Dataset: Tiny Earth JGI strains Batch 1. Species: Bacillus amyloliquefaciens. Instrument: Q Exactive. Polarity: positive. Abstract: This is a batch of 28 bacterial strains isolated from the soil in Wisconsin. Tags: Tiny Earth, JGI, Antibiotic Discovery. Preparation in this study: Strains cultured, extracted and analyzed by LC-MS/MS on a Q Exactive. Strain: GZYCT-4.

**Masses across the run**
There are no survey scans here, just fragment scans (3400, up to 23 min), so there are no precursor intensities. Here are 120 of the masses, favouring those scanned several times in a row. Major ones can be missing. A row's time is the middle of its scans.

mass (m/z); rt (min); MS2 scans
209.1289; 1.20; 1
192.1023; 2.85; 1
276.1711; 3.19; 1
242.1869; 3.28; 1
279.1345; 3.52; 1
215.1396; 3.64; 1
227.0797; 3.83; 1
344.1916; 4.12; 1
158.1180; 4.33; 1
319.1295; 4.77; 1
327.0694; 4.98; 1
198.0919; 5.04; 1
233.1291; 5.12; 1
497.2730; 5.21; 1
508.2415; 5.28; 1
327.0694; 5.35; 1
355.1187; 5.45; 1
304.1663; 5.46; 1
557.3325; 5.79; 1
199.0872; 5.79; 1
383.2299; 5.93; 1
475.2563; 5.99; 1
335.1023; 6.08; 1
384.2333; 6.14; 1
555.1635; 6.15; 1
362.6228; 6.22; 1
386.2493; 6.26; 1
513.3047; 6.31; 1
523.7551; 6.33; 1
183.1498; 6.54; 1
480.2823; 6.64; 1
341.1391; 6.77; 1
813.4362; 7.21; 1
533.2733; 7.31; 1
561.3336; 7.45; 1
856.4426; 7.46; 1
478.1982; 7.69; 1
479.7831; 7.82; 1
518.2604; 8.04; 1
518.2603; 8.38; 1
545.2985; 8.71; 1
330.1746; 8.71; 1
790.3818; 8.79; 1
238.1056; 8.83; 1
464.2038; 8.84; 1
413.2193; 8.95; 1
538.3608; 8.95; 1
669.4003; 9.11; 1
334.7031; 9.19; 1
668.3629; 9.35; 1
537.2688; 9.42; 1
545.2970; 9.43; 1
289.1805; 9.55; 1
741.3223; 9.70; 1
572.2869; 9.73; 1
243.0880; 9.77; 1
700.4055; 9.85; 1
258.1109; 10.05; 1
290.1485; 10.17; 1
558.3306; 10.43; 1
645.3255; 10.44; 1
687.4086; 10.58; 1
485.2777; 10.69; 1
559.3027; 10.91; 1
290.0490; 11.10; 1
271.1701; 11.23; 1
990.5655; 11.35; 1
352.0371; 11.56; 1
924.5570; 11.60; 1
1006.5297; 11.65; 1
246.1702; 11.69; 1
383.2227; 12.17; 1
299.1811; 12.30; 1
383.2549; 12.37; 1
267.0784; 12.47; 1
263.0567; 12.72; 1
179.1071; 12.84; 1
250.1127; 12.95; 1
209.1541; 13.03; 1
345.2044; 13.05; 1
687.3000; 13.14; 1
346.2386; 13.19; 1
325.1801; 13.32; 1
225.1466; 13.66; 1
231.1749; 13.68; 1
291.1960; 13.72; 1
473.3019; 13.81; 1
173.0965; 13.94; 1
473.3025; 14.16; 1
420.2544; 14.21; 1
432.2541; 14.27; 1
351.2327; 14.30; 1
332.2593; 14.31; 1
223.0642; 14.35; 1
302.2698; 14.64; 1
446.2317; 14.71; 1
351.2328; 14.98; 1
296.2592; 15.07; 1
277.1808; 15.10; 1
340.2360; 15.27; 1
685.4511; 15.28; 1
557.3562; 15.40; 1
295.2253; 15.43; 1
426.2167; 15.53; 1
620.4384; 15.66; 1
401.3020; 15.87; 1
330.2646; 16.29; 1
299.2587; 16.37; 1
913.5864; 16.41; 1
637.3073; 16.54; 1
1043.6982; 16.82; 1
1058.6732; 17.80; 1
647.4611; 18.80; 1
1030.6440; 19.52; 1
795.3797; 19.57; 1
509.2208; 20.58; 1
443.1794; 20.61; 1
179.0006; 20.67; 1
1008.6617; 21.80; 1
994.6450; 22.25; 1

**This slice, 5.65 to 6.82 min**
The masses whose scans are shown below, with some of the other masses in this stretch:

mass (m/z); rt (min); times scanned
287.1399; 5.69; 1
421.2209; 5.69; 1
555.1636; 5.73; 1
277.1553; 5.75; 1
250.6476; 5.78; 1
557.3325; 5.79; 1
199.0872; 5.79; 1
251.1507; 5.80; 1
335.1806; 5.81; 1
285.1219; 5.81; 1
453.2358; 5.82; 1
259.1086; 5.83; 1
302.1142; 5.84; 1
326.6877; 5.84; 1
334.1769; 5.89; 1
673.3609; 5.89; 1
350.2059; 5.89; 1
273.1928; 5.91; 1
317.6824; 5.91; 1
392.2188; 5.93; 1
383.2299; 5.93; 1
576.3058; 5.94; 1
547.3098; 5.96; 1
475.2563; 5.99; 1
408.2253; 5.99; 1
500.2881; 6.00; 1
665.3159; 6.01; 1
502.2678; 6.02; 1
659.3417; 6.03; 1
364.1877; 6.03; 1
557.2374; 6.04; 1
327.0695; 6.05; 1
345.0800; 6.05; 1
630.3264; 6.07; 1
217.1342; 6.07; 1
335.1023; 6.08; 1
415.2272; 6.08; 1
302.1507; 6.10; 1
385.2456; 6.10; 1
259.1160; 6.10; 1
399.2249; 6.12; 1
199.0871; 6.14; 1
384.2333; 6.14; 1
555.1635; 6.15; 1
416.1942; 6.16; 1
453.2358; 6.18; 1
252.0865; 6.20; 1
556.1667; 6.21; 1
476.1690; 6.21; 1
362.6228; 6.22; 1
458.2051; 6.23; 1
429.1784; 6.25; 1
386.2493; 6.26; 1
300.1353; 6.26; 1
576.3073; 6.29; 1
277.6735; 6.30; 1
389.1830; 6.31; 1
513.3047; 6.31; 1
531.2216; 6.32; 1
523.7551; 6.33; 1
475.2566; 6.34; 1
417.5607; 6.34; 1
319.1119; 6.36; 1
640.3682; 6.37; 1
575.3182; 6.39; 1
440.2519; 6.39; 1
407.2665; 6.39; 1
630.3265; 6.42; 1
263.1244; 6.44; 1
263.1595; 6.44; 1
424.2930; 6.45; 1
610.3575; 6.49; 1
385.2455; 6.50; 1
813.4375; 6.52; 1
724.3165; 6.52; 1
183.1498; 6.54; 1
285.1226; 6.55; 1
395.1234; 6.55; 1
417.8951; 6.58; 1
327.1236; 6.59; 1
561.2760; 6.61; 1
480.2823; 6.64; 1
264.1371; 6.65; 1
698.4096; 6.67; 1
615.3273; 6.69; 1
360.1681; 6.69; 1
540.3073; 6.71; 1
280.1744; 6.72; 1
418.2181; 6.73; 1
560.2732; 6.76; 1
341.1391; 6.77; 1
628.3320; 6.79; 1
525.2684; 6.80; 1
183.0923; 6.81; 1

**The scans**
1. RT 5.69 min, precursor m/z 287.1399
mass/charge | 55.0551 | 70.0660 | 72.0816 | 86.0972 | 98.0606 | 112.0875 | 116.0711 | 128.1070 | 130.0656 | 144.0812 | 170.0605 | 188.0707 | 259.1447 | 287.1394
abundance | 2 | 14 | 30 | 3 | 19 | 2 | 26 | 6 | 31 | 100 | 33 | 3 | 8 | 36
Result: Composition C16H19N2O3+; not identified further. (p = 0.99).
Fragment ions: 287.1394 C16H19N2O3+ precursor; 259.1447 C15H19N2O2+ (loss of CO); 170.0605 C11H8NO+; 144.0812 C10H10N+; 130.0656 C9H8N+; 128.1070 C7H14NO+; 116.0711 C5H10NO2+; 98.0606 C5H8NO+; 72.0816 C4H10N+; 70.0660 C4H8N+

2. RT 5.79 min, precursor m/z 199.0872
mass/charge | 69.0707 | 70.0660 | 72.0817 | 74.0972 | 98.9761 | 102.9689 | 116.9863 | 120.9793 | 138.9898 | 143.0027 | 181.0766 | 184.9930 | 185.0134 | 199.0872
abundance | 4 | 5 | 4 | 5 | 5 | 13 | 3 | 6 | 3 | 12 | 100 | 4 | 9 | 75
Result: Likely formula C12H10N2O ([M+H]+, ion C12H11N2O+). (p = 0.97).
Fragment ions: 199.0872 C12H11N2O+ precursor; 181.0766 C12H9N2+ (loss of H2O)

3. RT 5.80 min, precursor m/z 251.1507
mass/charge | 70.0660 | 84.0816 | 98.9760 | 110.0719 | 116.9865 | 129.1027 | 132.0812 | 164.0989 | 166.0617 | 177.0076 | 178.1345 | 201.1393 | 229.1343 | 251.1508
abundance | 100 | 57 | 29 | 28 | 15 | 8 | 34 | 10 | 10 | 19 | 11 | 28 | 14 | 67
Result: Composition C12H19N4O2+; not identified further. A better scan would help confirm this. (p = 0.93).
Fragment ions: 251.1508 C12H19N4O2+ precursor; 178.1345 C10H16N3+ (loss of C2H3NO2); 166.0617 C7H8N3O2+ (loss of C5H11N); 132.0812 C9H10N+; 129.1027 C6H13N2O+; 110.0719 C5H8N3+; 84.0816 C5H10N+; 70.0660 C4H8N+

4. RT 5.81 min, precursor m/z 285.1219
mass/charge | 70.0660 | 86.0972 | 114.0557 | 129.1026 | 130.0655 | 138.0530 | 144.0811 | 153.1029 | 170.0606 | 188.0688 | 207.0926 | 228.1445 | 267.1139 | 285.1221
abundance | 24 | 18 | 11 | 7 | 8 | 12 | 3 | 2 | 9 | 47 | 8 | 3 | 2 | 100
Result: Likely formula C14H18N2O3 ([M+Na]+, ion C14H18N2NaO3+). (p = 0.93). Likely class: Carboxylic acids and derivatives.
Fragment ions: 285.1221 C14H18N2NaO3+ precursor; 207.0926 C14H11N2+; 188.0688 C9H11NNaO2+ (loss of C5H7NO); 170.0606 C11H8NO+; 153.1029 C8H13N2O+; 144.0811 C10H10N+; 138.0530 C5H9NNaO2+; 130.0655 C9H8N+; 129.1026 C6H13N2O+; 114.0557 C5H8NO2+; 86.0972 C5H12N+; 70.0660 C4H8N+
Structure candidates for C14H18N2O3 [M+Na]+, most likely first: Prolylyphenylalanine, O=C(O)C(Cc1ccccc1)NC(=O)C1CCCN1: 10%; something else: 90%

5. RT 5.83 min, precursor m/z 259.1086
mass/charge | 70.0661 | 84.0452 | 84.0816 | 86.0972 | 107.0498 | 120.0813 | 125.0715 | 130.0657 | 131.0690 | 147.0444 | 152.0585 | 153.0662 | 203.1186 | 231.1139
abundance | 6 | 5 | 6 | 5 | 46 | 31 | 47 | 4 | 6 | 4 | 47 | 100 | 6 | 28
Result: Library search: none. Ranked ion formulas (unconfirmed): C14H15N2O3+, score 0.83. Assuming C14H15N2O3+: assigned ions: 231.1139 C13H15N2O2+, 203.1186 C12H15N2O+, 153.0662 C7H9N2O2+, 130.0657 C9H8N+, 125.0715 C6H9N2O+, 120.0813 C8H10N+, 107.0498 C7H7O+, 84.0816 C5H10N+, 84.0452 C4H6NO+, 70.0661 C4H8N+. Mass differences fit CO to 231.1139.

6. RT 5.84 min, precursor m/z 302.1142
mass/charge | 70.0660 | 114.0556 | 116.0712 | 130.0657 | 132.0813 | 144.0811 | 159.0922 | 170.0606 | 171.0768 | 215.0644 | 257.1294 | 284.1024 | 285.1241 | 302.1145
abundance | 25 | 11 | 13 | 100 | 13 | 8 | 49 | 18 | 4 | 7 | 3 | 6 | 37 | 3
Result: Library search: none. No confident formula. Small ions: 159.0922 C10H11N2+, 144.0811 C10H10N+, 132.0813 C9H10N+, 130.0657 C9H8N+, 116.0712 C5H10NO2+, 114.0556 C5H8NO2+.

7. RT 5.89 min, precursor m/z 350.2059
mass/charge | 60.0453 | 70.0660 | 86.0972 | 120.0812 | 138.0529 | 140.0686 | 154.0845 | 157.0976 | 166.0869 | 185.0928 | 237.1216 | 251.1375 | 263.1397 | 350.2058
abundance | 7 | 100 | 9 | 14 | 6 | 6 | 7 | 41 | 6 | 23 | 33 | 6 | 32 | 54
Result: Likely formula C16H29N3O4 ([M+Na]+, ion C16H29N3NaO4+). (p = 0.95).
Fragment ions: 350.2058 C16H29N3NaO4+ precursor; 263.1397 C14H19N2O3+; 251.1375 C11H20N2NaO3+ (loss of C5H9NO); 237.1216 C10H18N2NaO3+; 185.0928 C8H13N2O3+; 166.0869 C9H12NO2+; 157.0976 C7H13N2O2+; 154.0845 C6H13NNaO2+; 140.0686 C5H11NNaO2+; 138.0529 C5H9NNaO2+; 120.0812 C8H10N+; 86.0972 C5H12N+; 70.0660 C4H8N+; 60.0453 C2H6NO+
Structure candidates for C16H29N3O4 [M+Na]+, most likely first: Ile-Pro-Val, CCC(C)C(N)C(=O)N1CCCC1C(=O)NC(C(=O)O)C(C)C: 8%; Diprotin B, CC(C)CC(NC(=O)C1CCCN1C(=O)C(N)C(C)C)C(=O)O: 4%; CCC(C)C(NC(=O)C1CCCN1C(=O)C(N)C(C)C)C(=O)O: 4%; something else: 84%

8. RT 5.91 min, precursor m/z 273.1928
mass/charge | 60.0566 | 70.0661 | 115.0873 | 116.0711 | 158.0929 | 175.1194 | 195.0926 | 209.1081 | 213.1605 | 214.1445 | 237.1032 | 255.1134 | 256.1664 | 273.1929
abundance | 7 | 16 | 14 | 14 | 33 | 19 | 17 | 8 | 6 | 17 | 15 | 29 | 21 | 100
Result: Likely formula C12H24N4O3 ([M+H]+, ion C12H25N4O3+). (p = 0.98).
Fragment ions: 273.1929 C12H25N4O3+ precursor; 256.1664 C12H22N3O3+ (loss of NH3); 214.1445 C11H20NO3+ (loss of CH5N3); 213.1605 C11H21N2O2+ (loss of CH4N2O); 175.1194 C6H15N4O2+ (loss of C6H10O); 158.0929 C6H12N3O2+; 116.0711 C5H10NO2+; 115.0873 C5H11N2O+; 70.0661 C4H8N+

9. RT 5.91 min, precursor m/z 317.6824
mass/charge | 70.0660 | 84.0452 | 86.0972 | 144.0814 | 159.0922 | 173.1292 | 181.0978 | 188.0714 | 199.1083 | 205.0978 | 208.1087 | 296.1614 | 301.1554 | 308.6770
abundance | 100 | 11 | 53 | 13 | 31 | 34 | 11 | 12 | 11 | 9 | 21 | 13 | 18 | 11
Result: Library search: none. No confident formula. Small ions: 86.0972 C5H12N+, 84.0452 C4H6NO+.

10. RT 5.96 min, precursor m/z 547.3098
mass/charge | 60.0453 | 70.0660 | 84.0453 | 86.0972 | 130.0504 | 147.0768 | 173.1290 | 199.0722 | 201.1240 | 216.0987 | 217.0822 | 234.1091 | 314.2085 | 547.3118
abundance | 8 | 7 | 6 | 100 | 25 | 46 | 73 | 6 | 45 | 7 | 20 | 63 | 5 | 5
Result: Likely formula C23H42N6O9 ([M+H]+, ion C23H43N6O9+). (p = 0.98).
Fragment ions: 547.3118 C23H43N6O9+ precursor; 314.2085 C15H28N3O4+; 234.1091 C8H16N3O5+; 217.0822 C8H13N2O5+; 216.0987 C8H14N3O4+; 201.1240 C9H17N2O3+; 199.0722 C8H11N2O4+; 173.1290 C8H17N2O2+; 147.0768 C5H11N2O3+; 130.0504 C5H8NO3+; 86.0972 C5H12N+; 84.0453 C4H6NO+; 70.0660 C4H8N+; 60.0453 C2H6NO+

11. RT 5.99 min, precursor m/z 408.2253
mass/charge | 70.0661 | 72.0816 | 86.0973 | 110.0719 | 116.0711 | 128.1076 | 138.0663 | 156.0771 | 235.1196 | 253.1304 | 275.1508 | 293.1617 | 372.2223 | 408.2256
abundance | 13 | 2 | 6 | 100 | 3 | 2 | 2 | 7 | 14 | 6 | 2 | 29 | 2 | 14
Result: Likely formula C19H29N5O5 ([M+H]+, ion C19H30N5O5+). (p = 1.00).
Fragment ions: 408.2256 C19H30N5O5+ precursor; 293.1617 C14H21N4O3+; 253.1304 C11H17N4O3+; 235.1196 C11H15N4O2+; 156.0771 C6H10N3O2+; 110.0719 C5H8N3+; 86.0973 C5H12N+; 70.0661 C4H8N+
Structure candidates for C19H29N5O5 [M+H]+, most likely first: CCC(C)C(NC(C)=O)C(=O)NC(Cc1cnc[nH]1)C(=O)N1CCCC1C(=O)O (in silico): 9%; CC(=O)NC(CC(C)C)C(=O)NC(Cc1cnc[nH]1)C(=O)N1CCCC1C(=O)O (in silico): 6%; something else: 85%

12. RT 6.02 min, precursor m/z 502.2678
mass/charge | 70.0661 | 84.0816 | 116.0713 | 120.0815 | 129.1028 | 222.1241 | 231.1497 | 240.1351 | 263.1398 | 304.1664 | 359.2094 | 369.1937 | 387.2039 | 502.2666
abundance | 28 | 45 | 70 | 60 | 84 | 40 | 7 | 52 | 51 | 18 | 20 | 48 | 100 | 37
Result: Likely formula C25H35N5O6 ([M+H]+, ion C25H36N5O6+). (p = 0.94).
Fragment ions: 502.2666 C25H36N5O6+ precursor; 387.2039 C20H27N4O4+; 369.1937 C20H25N4O3+; 359.2094 C19H27N4O3+; 304.1664 C16H22N3O3+; 263.1398 C14H19N2O3+; 240.1351 C11H18N3O3+; 231.1497 C14H19N2O+; 222.1241 C11H16N3O2+; 129.1028 C6H13N2O+; 120.0815 C8H10N+; 116.0713 C5H10NO2+; 84.0816 C5H10N+; 70.0661 C4H8N+
Structure candidates for C25H35N5O6 [M+H]+, most likely first: NCCCCC(NC(=O)C1CCC(=O)N1)C(=O)NC(Cc1ccccc1)C(=O)N1CCCC1C(=O)O (in silico): 20%; something else: 80%

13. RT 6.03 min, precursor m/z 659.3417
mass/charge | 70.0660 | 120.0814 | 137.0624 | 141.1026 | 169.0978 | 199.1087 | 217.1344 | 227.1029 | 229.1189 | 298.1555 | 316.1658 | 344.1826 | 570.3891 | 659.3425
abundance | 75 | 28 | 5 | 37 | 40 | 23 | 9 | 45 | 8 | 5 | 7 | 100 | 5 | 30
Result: Likely formula C32H46N6O9 ([M+H]+, ion C32H47N6O9+). (p = 0.98).
Fragment ions: 659.3425 C32H47N6O9+ precursor; 344.1826 C15H26N3O6+; 298.1555 C17H20N3O2+; 229.1189 C10H17N2O4+; 227.1029 C10H15N2O4+; 217.1344 C13H17N2O+; 199.1087 C9H15N2O3+; 169.0978 C8H13N2O2+; 141.1026 C7H13N2O+; 120.0814 C8H10N+; 70.0660 C4H8N+
Structure candidates for C32H46N6O9 [M+H]+, most likely first: CC(N)C(=O)N1CCCC1C(=O)NC(Cc1ccccc1)C(=O)N1CCCC1C(=O)NC(CCC(=O)O)C(=O)NC(C(=O)O)C(C)C (in silico): 24%; something else: 76%

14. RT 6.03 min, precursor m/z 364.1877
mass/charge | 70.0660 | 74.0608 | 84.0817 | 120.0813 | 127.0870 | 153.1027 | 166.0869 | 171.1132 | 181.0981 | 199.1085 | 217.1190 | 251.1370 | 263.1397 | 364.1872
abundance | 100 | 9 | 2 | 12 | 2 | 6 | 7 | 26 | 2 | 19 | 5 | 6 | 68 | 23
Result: [M+H]+ of C18H25N3O5; probably Thr-Pro-Phe, CC(O)C(N)C(=O)N1CCCC1C(=O)NC(Cc1ccccc1)C(=O)O or a near isomer. (p = 0.72). Likely class: Polypeptides.
Fragment ions: 364.1872 C18H26N3O5+ precursor; 263.1397 C14H19N2O3+; 217.1190 C9H17N2O4+; 199.1085 C9H15N2O3+; 171.1132 C8H15N2O2+; 166.0869 C9H12NO2+; 153.1027 C8H13N2O+; 120.0813 C8H10N+; 74.0608 C3H8NO+; 70.0660 C4H8N+

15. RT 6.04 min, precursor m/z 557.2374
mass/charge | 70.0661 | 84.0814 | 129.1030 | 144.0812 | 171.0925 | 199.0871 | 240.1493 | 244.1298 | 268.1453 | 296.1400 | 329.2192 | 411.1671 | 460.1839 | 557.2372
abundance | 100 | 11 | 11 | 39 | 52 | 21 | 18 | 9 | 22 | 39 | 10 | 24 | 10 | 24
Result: Likely formula C26H32N6O8 ([M+H]+, ion C26H33N6O8+). (p = 0.95).
Fragment ions: 557.2372 C26H33N6O8+ precursor; 460.1839 C21H26N5O7+ (loss of C5H7NO); 411.1671 C21H23N4O5+; 296.1400 C17H18N3O2+; 268.1453 C16H18N3O+; 244.1298 C10H18N3O4+; 199.0871 C12H11N2O+; 171.0925 C11H11N2+; 144.0812 C10H10N+; 129.1030 C6H13N2O+; 84.0814 C5H10N+; 70.0661 C4H8N+
Structure candidates for C26H32N6O8 [M+H]+, most likely first: NC(=O)CCC(NC(=O)C(CC(=O)O)NC(=O)C1Cc2c([nH]c3ccccc23)CN1C(=O)C1CCCN1)C(=O)O (in silico): 10%; something else: 90%

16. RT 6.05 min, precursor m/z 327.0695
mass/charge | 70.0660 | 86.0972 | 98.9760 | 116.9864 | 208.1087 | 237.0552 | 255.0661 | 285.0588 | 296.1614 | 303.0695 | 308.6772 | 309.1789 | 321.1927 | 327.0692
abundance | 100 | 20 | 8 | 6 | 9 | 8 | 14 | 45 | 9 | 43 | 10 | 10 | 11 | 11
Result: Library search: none. No confident formula. Mass differences fit C2H2O to 285.0588. Small ions: 86.0972 C5H12N+.

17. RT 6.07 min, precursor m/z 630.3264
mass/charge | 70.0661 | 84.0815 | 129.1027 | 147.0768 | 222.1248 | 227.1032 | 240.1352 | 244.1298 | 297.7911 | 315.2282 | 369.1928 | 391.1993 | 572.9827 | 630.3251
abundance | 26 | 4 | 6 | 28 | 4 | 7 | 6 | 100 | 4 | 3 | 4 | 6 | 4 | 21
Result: Likely formula C30H43N7O8 ([M+H]+, ion C30H44N7O8+). (p = 0.96). Likely class: Polypeptides.
Fragment ions: 630.3251 C30H44N7O8+ precursor; 391.1993 C19H27N4O5+; 244.1298 C10H18N3O4+; 240.1352 C11H18N3O3+; 227.1032 C10H15N2O4+; 222.1248 C11H16N3O2+; 147.0768 C5H11N2O3+; 129.1027 C6H13N2O+; 70.0661 C4H8N+
Structure candidates for C30H43N7O8 [M+H]+, most likely first: NCCCCC(NC(=O)C1CCC(=O)N1)C(=O)NC(Cc1ccccc1)C(=O)N1CCCC1C(=O)NC(CCC(N)=O)C(=O)O (in silico): 23%; something else: 77%

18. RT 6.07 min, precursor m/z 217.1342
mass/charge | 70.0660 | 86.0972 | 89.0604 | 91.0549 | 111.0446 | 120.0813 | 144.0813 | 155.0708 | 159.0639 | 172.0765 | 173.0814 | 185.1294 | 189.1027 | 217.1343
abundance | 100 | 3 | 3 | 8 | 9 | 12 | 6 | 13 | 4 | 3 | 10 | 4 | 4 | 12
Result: Likely formula C13H16N2O ([M+H]+, ion C13H17N2O+). (p = 0.97).
Fragment ions: 217.1343 C13H17N2O+ precursor; 144.0813 C10H10N+ (loss of C3H7NO); 120.0813 C8H10N+ (loss of C5H7NO); 91.0549 C7H7+; 70.0660 C4H8N+

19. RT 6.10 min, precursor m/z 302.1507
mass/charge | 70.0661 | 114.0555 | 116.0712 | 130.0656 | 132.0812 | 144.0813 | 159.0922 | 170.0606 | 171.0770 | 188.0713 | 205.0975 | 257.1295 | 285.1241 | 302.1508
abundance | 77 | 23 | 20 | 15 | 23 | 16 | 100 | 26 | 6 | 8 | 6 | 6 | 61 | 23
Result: Composition C16H20N3O3+; not identified further. Possibly formed in the source. (p = 1.00).
Fragment ions: 302.1508 C16H20N3O3+ precursor; 285.1241 C16H17N2O3+ (loss of NH3); 257.1295 C15H17N2O2+ (loss of CH3NO); 205.0975 C11H13N2O2+ (loss of C5H7NO); 188.0713 C11H10NO2+; 171.0770 C7H11N2O3+; 170.0606 C11H8NO+; 159.0922 C10H11N2+; 144.0813 C10H10N+; 132.0812 C9H10N+; 130.0656 C9H8N+; 116.0712 C5H10NO2+; 114.0555 C5H8NO2+; 70.0661 C4H8N+

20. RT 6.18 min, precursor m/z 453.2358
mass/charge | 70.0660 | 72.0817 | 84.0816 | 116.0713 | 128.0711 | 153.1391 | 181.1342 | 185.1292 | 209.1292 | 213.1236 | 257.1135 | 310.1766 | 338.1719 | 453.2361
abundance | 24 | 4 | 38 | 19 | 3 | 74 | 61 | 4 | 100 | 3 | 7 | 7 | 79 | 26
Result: Likely formula C21H32N4O7 ([M+H]+, ion C21H33N4O7+). (p = 0.92).
Fragment ions: 453.2361 C21H33N4O7+ precursor; 338.1719 C16H24N3O5+; 310.1766 C15H24N3O4+; 257.1135 C11H17N2O5+; 209.1292 C11H17N2O2+; 181.1342 C10H17N2O+; 153.1391 C9H17N2+; 116.0713 C5H10NO2+; 84.0816 C5H10N+; 72.0817 C4H10N+; 70.0660 C4H8N+

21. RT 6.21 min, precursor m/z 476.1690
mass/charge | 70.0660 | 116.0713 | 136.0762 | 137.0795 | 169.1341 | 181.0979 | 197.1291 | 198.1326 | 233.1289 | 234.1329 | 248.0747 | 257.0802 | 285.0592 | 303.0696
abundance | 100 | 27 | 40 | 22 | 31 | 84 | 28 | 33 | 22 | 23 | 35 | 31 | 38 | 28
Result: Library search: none. No confident formula. Small ions: 169.1341 C9H17N2O+, 136.0762 C8H10NO+, 116.0713 C5H10NO2+.

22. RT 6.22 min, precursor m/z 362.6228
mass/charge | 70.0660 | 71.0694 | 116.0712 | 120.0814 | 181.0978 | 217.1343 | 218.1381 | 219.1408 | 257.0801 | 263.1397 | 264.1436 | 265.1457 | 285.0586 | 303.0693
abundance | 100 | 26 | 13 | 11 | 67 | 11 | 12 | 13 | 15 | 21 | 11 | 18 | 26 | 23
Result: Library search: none. No confident formula. Small ions: 120.0814 C8H10N+, 116.0712 C5H10NO2+.

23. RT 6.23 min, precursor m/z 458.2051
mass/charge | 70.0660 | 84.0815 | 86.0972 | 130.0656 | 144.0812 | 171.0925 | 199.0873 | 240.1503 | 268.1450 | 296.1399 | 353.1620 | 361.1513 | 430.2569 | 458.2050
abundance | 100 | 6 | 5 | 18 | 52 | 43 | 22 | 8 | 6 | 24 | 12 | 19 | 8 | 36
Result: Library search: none. No confident formula. Small ions: 171.0925 C11H11N2+, 144.0812 C10H10N+, 130.0656 C9H8N+, 84.0815 C5H10N+.

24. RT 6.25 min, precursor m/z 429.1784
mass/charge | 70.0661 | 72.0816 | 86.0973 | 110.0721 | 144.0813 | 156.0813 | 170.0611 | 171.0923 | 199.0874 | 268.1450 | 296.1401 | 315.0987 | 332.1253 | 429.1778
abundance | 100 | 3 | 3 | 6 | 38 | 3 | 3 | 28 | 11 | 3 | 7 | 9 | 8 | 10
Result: Likely formula C21H24N4O6 ([M+H]+, ion C21H25N4O6+). (p = 0.99). Likely class: Carboxylic acids and derivatives.
Fragment ions: 429.1778 C21H25N4O6+ precursor; 332.1253 C16H18N3O5+ (loss of C5H7NO); 315.0987 C16H15N2O5+; 296.1401 C17H18N3O2+; 199.0874 C12H11N2O+; 171.0923 C11H11N2+; 144.0813 C10H10N+; 110.0721 C5H8N3+; 70.0661 C4H8N+
Structure candidates for C21H24N4O6 [M+H]+, most likely first: O=C(O)CC(NC(=O)C1Cc2c([nH]c3ccccc23)CN1C(=O)C1CCCN1)C(=O)O (in silico): 22%; something else: 78%

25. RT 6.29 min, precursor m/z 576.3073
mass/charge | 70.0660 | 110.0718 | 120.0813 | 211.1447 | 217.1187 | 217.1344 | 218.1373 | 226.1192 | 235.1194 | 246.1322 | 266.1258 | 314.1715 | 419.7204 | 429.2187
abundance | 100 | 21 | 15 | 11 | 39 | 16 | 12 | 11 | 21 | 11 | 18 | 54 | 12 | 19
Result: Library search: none. No confident formula. Small ions: 120.0813 C8H10N+, 110.0718 C5H8N3+.

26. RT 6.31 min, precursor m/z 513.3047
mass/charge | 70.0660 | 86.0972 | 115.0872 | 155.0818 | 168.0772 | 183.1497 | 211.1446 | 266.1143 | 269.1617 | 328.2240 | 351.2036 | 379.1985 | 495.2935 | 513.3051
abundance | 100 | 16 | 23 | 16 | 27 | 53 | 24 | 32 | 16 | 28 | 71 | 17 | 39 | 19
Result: Likely formula C23H40N6O7 ([M+H]+, ion C23H41N6O7+). (p = 0.99).
Fragment ions: 513.3051 C23H41N6O7+ precursor; 495.2935 C23H39N6O6+ (loss of H2O); 379.1985 C18H27N4O5+; 351.2036 C17H27N4O4+; 328.2240 C16H30N3O4+; 269.1617 C12H21N4O3+; 266.1143 C12H16N3O4+; 211.1446 C11H19N2O2+; 183.1497 C10H19N2O+; 168.0772 C7H10N3O2+; 155.0818 C7H11N2O2+; 115.0872 C5H11N2O+; 86.0972 C5H12N+; 70.0660 C4H8N+

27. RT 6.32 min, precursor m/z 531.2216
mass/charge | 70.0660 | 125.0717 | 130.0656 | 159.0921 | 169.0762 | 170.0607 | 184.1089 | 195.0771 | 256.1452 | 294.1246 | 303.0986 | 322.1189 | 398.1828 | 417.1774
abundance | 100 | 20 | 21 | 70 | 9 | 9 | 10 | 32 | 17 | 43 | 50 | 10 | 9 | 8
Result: Likely formula C24H30N6O8 ([M+H]+, ion C24H31N6O8+). (p = 0.98).
Fragment ions: 417.1774 C20H25N4O6+; 303.0986 C15H15N2O5+; 294.1246 C17H16N3O2+; 256.1452 C15H18N3O+; 195.0771 C9H11N2O3+; 184.1089 C8H14N3O2+; 170.0607 C11H8NO+; 169.0762 C11H9N2+; 159.0921 C10H11N2+; 130.0656 C9H8N+; 125.0717 C6H9N2O+; 70.0660 C4H8N+
Structure candidates for C24H30N6O8 [M+H]+, most likely first: NC(=O)CC(N)C(=O)N1CCCC1C(=O)NC(Cc1c[nH]c2ccccc12)C(=O)NC(CC(=O)O)C(=O)O (in silico): 22%; something else: 78%

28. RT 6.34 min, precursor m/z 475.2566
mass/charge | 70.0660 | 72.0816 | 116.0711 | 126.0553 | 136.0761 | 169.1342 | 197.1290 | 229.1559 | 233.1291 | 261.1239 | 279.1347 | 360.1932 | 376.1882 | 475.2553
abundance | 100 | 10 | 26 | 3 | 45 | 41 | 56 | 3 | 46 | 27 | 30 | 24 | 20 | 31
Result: Likely formula C24H34N4O6 ([M+H]+, ion C24H35N4O6+). (p = 0.99). Likely class: Polypeptides.
Fragment ions: 475.2553 C24H35N4O6+ precursor; 376.1882 C19H26N3O5+ (loss of C5H9NO); 360.1932 C19H26N3O4+; 279.1347 C14H19N2O4+; 261.1239 C14H17N2O3+; 233.1291 C13H17N2O2+; 197.1290 C10H17N2O2+; 169.1342 C9H17N2O+; 136.0761 C8H10NO+; 116.0711 C5H10NO2+; 72.0816 C4H10N+; 70.0660 C4H8N+
Structure candidates for C24H34N4O6 [M+H]+, most likely first: CC(C)C(N)C(=O)N1CCCC1C(=O)NC(Cc1ccc(O)cc1)C(=O)N1CCCC1C(=O)O (in silico): 22%; something else: 78%

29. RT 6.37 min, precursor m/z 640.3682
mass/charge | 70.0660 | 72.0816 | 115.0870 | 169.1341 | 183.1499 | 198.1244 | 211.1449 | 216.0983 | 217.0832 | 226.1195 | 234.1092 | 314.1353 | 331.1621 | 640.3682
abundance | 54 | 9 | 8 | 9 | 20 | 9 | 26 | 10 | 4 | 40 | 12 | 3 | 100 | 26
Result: Composition C29H50N7O9+; not identified further. (p = 1.00). Likely class: Polypeptides.
Fragment ions: 640.3682 C29H50N7O9+ precursor; 331.1621 C13H23N4O6+; 234.1092 C8H16N3O5+; 226.1195 C10H16N3O3+; 216.0983 C8H14N3O4+; 211.1449 C11H19N2O2+; 198.1244 C9H16N3O2+; 183.1499 C10H19N2O+; 169.1341 C9H17N2O+; 115.0870 C5H11N2O+; 72.0816 C4H10N+; 70.0660 C4H8N+

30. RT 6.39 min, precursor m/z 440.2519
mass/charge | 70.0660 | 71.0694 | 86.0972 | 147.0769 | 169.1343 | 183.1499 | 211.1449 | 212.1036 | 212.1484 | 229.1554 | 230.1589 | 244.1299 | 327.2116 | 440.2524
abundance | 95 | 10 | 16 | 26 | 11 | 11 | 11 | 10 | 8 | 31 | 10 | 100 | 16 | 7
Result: Likely formula C20H33N5O6 ([M+H]+, ion C20H34N5O6+). (p = 0.98).
Fragment ions: 440.2524 C20H34N5O6+ precursor; 244.1299 C10H18N3O4+; 229.1554 C11H21N2O3+; 212.1036 C9H14N3O3+; 211.1449 C11H19N2O2+; 183.1499 C10H19N2O+; 169.1343 C9H17N2O+; 147.0769 C5H11N2O3+; 86.0972 C5H12N+; 70.0660 C4H8N+
Structure candidates for C20H33N5O6 [M+H]+, most likely first: CC(C)C(NC(=O)C1CCCN1)C(=O)N1CCCC1C(=O)NC(CCC(N)=O)C(=O)O (in silico): 7%; CC(C)C(N)C(=O)N1CCCC1C(=O)N1CCCC1C(=O)NC(CCC(N)=O)C(=O)O (in silico): 3%; something else: 90%

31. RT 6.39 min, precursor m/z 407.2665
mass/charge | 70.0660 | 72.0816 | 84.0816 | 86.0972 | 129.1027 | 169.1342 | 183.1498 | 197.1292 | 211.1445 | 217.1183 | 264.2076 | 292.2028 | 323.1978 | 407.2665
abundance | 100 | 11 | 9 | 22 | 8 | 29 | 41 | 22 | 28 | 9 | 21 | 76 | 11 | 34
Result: Composition C21H35N4O4+; not identified further. (p = 1.00).
Fragment ions: 407.2665 C21H35N4O4+ precursor; 323.1978 C17H27N2O4+ (loss of C4H8N2); 292.2028 C16H26N3O2+; 264.2076 C15H26N3O+; 217.1183 C9H17N2O4+; 211.1445 C11H19N2O2+; 197.1292 C10H17N2O2+; 183.1498 C10H19N2O+; 169.1342 C9H17N2O+; 129.1027 C6H13N2O+; 86.0972 C5H12N+; 84.0816 C5H10N+; 72.0816 C4H10N+; 70.0660 C4H8N+

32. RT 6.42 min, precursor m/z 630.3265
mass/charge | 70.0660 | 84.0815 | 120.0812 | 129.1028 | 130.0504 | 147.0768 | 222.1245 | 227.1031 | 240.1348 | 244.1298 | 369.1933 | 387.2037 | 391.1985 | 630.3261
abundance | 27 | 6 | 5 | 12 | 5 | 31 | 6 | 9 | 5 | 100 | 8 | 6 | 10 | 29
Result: Likely formula C30H43N7O8 ([M+H]+, ion C30H44N7O8+). (p = 0.99).
Fragment ions: 630.3261 C30H44N7O8+ precursor; 391.1985 C19H27N4O5+; 244.1298 C10H18N3O4+; 240.1348 C11H18N3O3+; 227.1031 C10H15N2O4+; 222.1245 C11H16N3O2+; 147.0768 C5H11N2O3+; 130.0504 C5H8NO3+; 129.1028 C6H13N2O+; 120.0812 C8H10N+; 84.0815 C5H10N+; 70.0660 C4H8N+
Structure candidates for C30H43N7O8 [M+H]+, most likely first: NCCCCC(NC(=O)C1CCC(=O)N1)C(=O)NC(Cc1ccccc1)C(=O)N1CCCC1C(=O)NC(CCC(N)=O)C(=O)O (in silico): 23%; something else: 77%

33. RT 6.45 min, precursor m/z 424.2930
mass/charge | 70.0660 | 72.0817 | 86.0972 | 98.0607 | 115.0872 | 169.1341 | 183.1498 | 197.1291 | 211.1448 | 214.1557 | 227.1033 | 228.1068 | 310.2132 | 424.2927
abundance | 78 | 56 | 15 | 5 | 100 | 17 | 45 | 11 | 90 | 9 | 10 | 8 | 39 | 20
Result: Likely formula C21H37N5O4 ([M+H]+, ion C21H38N5O4+). (p = 0.99).
Fragment ions: 424.2927 C21H38N5O4+ precursor; 310.2132 C16H28N3O3+; 227.1033 C10H15N2O4+; 214.1557 C10H20N3O2+; 211.1448 C11H19N2O2+; 197.1291 C10H17N2O2+; 183.1498 C10H19N2O+; 169.1341 C9H17N2O+; 115.0872 C5H11N2O+; 98.0607 C5H8NO+; 86.0972 C5H12N+; 72.0817 C4H10N+; 70.0660 C4H8N+

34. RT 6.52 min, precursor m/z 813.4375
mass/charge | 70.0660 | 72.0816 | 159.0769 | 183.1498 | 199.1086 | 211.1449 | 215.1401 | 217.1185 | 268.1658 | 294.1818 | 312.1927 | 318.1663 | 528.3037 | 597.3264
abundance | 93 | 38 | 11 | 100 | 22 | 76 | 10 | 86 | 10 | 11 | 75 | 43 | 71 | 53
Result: Likely formula C36H60N8O13 ([M+H]+, ion C36H61N8O13+). (p = 0.96).
Fragment ions: 312.1927 C15H26N3O4+; 294.1818 C15H24N3O3+; 268.1658 C13H22N3O3+; 217.1185 C9H17N2O4+; 215.1401 C10H19N2O3+; 211.1449 C11H19N2O2+; 199.1086 C9H15N2O3+; 183.1498 C10H19N2O+; 159.0769 C6H11N2O3+; 72.0816 C4H10N+; 70.0660 C4H8N+

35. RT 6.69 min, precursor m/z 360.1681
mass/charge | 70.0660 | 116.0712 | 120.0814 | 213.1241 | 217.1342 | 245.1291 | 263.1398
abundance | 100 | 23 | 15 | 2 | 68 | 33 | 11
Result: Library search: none. No confident formula. Small ions: 120.0814 C8H10N+, 116.0712 C5H10NO2+.

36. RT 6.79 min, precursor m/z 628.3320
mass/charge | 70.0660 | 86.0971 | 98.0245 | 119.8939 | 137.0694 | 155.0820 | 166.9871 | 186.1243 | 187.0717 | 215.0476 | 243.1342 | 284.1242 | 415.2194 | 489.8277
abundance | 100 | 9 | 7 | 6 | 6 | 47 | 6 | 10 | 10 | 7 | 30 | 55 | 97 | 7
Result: Likely formula C27H45N7O10 ([M+H]+, ion C27H46N7O10+). (p = 0.89).
Fragment ions: 415.2194 C18H31N4O7+; 284.1242 C10H16N6O4+•; 243.1342 C11H19N2O4+; 187.0717 C7H11N2O4+; 186.1243 C8H16N3O2+; 155.0820 C7H11N2O2+; 98.0245 C4H4NO2+; 86.0971 C5H12N+; 70.0660 C4H8N+

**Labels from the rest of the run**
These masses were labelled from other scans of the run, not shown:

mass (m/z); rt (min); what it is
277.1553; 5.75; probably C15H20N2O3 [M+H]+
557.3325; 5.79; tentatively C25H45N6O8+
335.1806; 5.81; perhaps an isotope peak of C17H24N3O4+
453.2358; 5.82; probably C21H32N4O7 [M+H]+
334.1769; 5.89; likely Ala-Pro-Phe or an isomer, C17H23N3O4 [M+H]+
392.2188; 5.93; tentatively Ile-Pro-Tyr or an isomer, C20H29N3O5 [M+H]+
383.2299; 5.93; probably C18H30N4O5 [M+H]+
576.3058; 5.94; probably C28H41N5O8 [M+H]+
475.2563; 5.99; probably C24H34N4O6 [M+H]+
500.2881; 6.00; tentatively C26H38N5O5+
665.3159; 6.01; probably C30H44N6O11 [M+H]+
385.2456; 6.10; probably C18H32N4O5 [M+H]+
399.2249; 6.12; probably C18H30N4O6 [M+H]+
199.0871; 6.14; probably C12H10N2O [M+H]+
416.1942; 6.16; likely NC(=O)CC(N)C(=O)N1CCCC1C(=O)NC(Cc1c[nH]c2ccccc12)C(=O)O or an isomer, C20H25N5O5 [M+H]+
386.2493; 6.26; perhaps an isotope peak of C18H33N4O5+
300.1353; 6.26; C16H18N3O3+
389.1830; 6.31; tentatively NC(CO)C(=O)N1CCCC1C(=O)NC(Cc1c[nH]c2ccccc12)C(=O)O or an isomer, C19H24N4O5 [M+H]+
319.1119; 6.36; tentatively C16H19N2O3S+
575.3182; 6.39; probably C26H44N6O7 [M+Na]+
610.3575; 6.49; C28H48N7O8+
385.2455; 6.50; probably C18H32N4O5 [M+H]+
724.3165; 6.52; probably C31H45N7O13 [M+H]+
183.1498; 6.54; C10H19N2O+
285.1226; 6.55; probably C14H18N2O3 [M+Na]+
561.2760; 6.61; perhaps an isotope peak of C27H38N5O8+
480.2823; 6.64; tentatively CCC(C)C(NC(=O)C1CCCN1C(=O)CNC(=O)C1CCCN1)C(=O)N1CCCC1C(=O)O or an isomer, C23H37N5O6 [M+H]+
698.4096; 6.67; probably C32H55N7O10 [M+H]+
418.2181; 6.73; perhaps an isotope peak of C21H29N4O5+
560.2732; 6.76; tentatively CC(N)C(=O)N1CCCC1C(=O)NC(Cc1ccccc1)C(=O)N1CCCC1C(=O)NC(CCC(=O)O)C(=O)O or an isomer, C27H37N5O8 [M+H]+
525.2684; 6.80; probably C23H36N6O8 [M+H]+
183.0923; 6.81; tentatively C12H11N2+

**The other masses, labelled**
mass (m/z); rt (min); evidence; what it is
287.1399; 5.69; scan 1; C16H19N2O3+
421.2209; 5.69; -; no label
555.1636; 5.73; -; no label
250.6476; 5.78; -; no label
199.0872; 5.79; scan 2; probably C12H10N2O [M+H]+
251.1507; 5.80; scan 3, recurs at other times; probably C12H19N4O2+ (perhaps background, or a peak's tail)
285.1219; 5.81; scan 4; probably C14H18N2O3 [M+Na]+
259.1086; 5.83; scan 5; no label
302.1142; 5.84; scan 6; no label
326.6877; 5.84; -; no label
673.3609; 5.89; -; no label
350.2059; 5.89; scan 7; probably C16H29N3O4 [M+Na]+
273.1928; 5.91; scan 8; probably C12H24N4O3 [M+H]+
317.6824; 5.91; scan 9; no label
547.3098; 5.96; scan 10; probably C23H42N6O9 [M+H]+
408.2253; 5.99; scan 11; probably C19H29N5O5 [M+H]+
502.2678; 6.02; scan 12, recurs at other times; probably C25H35N5O6 [M+H]+ (perhaps background, or a peak's tail)
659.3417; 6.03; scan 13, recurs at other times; probably C32H46N6O9 [M+H]+ (perhaps background, or a peak's tail)
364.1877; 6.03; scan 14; likely Thr-Pro-Phe or an isomer, C18H25N3O5 [M+H]+
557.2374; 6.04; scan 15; probably C26H32N6O8 [M+H]+
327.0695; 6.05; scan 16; no label
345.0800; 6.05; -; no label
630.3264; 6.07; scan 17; probably C30H43N7O8 [M+H]+
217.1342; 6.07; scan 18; probably C13H16N2O [M+H]+
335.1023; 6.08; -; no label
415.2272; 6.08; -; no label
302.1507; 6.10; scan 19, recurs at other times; C16H20N3O3+ (perhaps background, or a peak's tail)
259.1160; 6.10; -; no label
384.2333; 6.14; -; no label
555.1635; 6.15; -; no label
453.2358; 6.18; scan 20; probably C21H32N4O7 [M+H]+
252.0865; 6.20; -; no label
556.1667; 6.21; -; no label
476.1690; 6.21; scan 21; no label
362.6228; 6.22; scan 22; no label
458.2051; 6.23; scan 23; no label
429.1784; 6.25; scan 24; probably C21H24N4O6 [M+H]+
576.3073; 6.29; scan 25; no label
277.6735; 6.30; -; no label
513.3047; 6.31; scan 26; probably C23H40N6O7 [M+H]+
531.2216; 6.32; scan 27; probably C24H30N6O8 [M+H]+
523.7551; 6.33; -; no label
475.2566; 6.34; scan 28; probably C24H34N4O6 [M+H]+
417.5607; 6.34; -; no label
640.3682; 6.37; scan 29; C29H50N7O9+
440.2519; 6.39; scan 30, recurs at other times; probably C20H33N5O6 [M+H]+ (perhaps background, or a peak's tail)
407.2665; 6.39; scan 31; C21H35N4O4+
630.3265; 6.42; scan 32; probably C30H43N7O8 [M+H]+
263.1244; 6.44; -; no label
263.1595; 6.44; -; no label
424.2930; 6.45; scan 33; probably C21H37N5O4 [M+H]+
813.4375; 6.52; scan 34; probably C36H60N8O13 [M+H]+
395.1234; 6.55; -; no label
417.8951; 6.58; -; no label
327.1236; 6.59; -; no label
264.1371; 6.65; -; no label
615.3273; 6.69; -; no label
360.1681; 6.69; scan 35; no label
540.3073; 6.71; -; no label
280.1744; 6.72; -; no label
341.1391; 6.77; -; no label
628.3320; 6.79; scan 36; probably C27H45N7O10 [M+H]+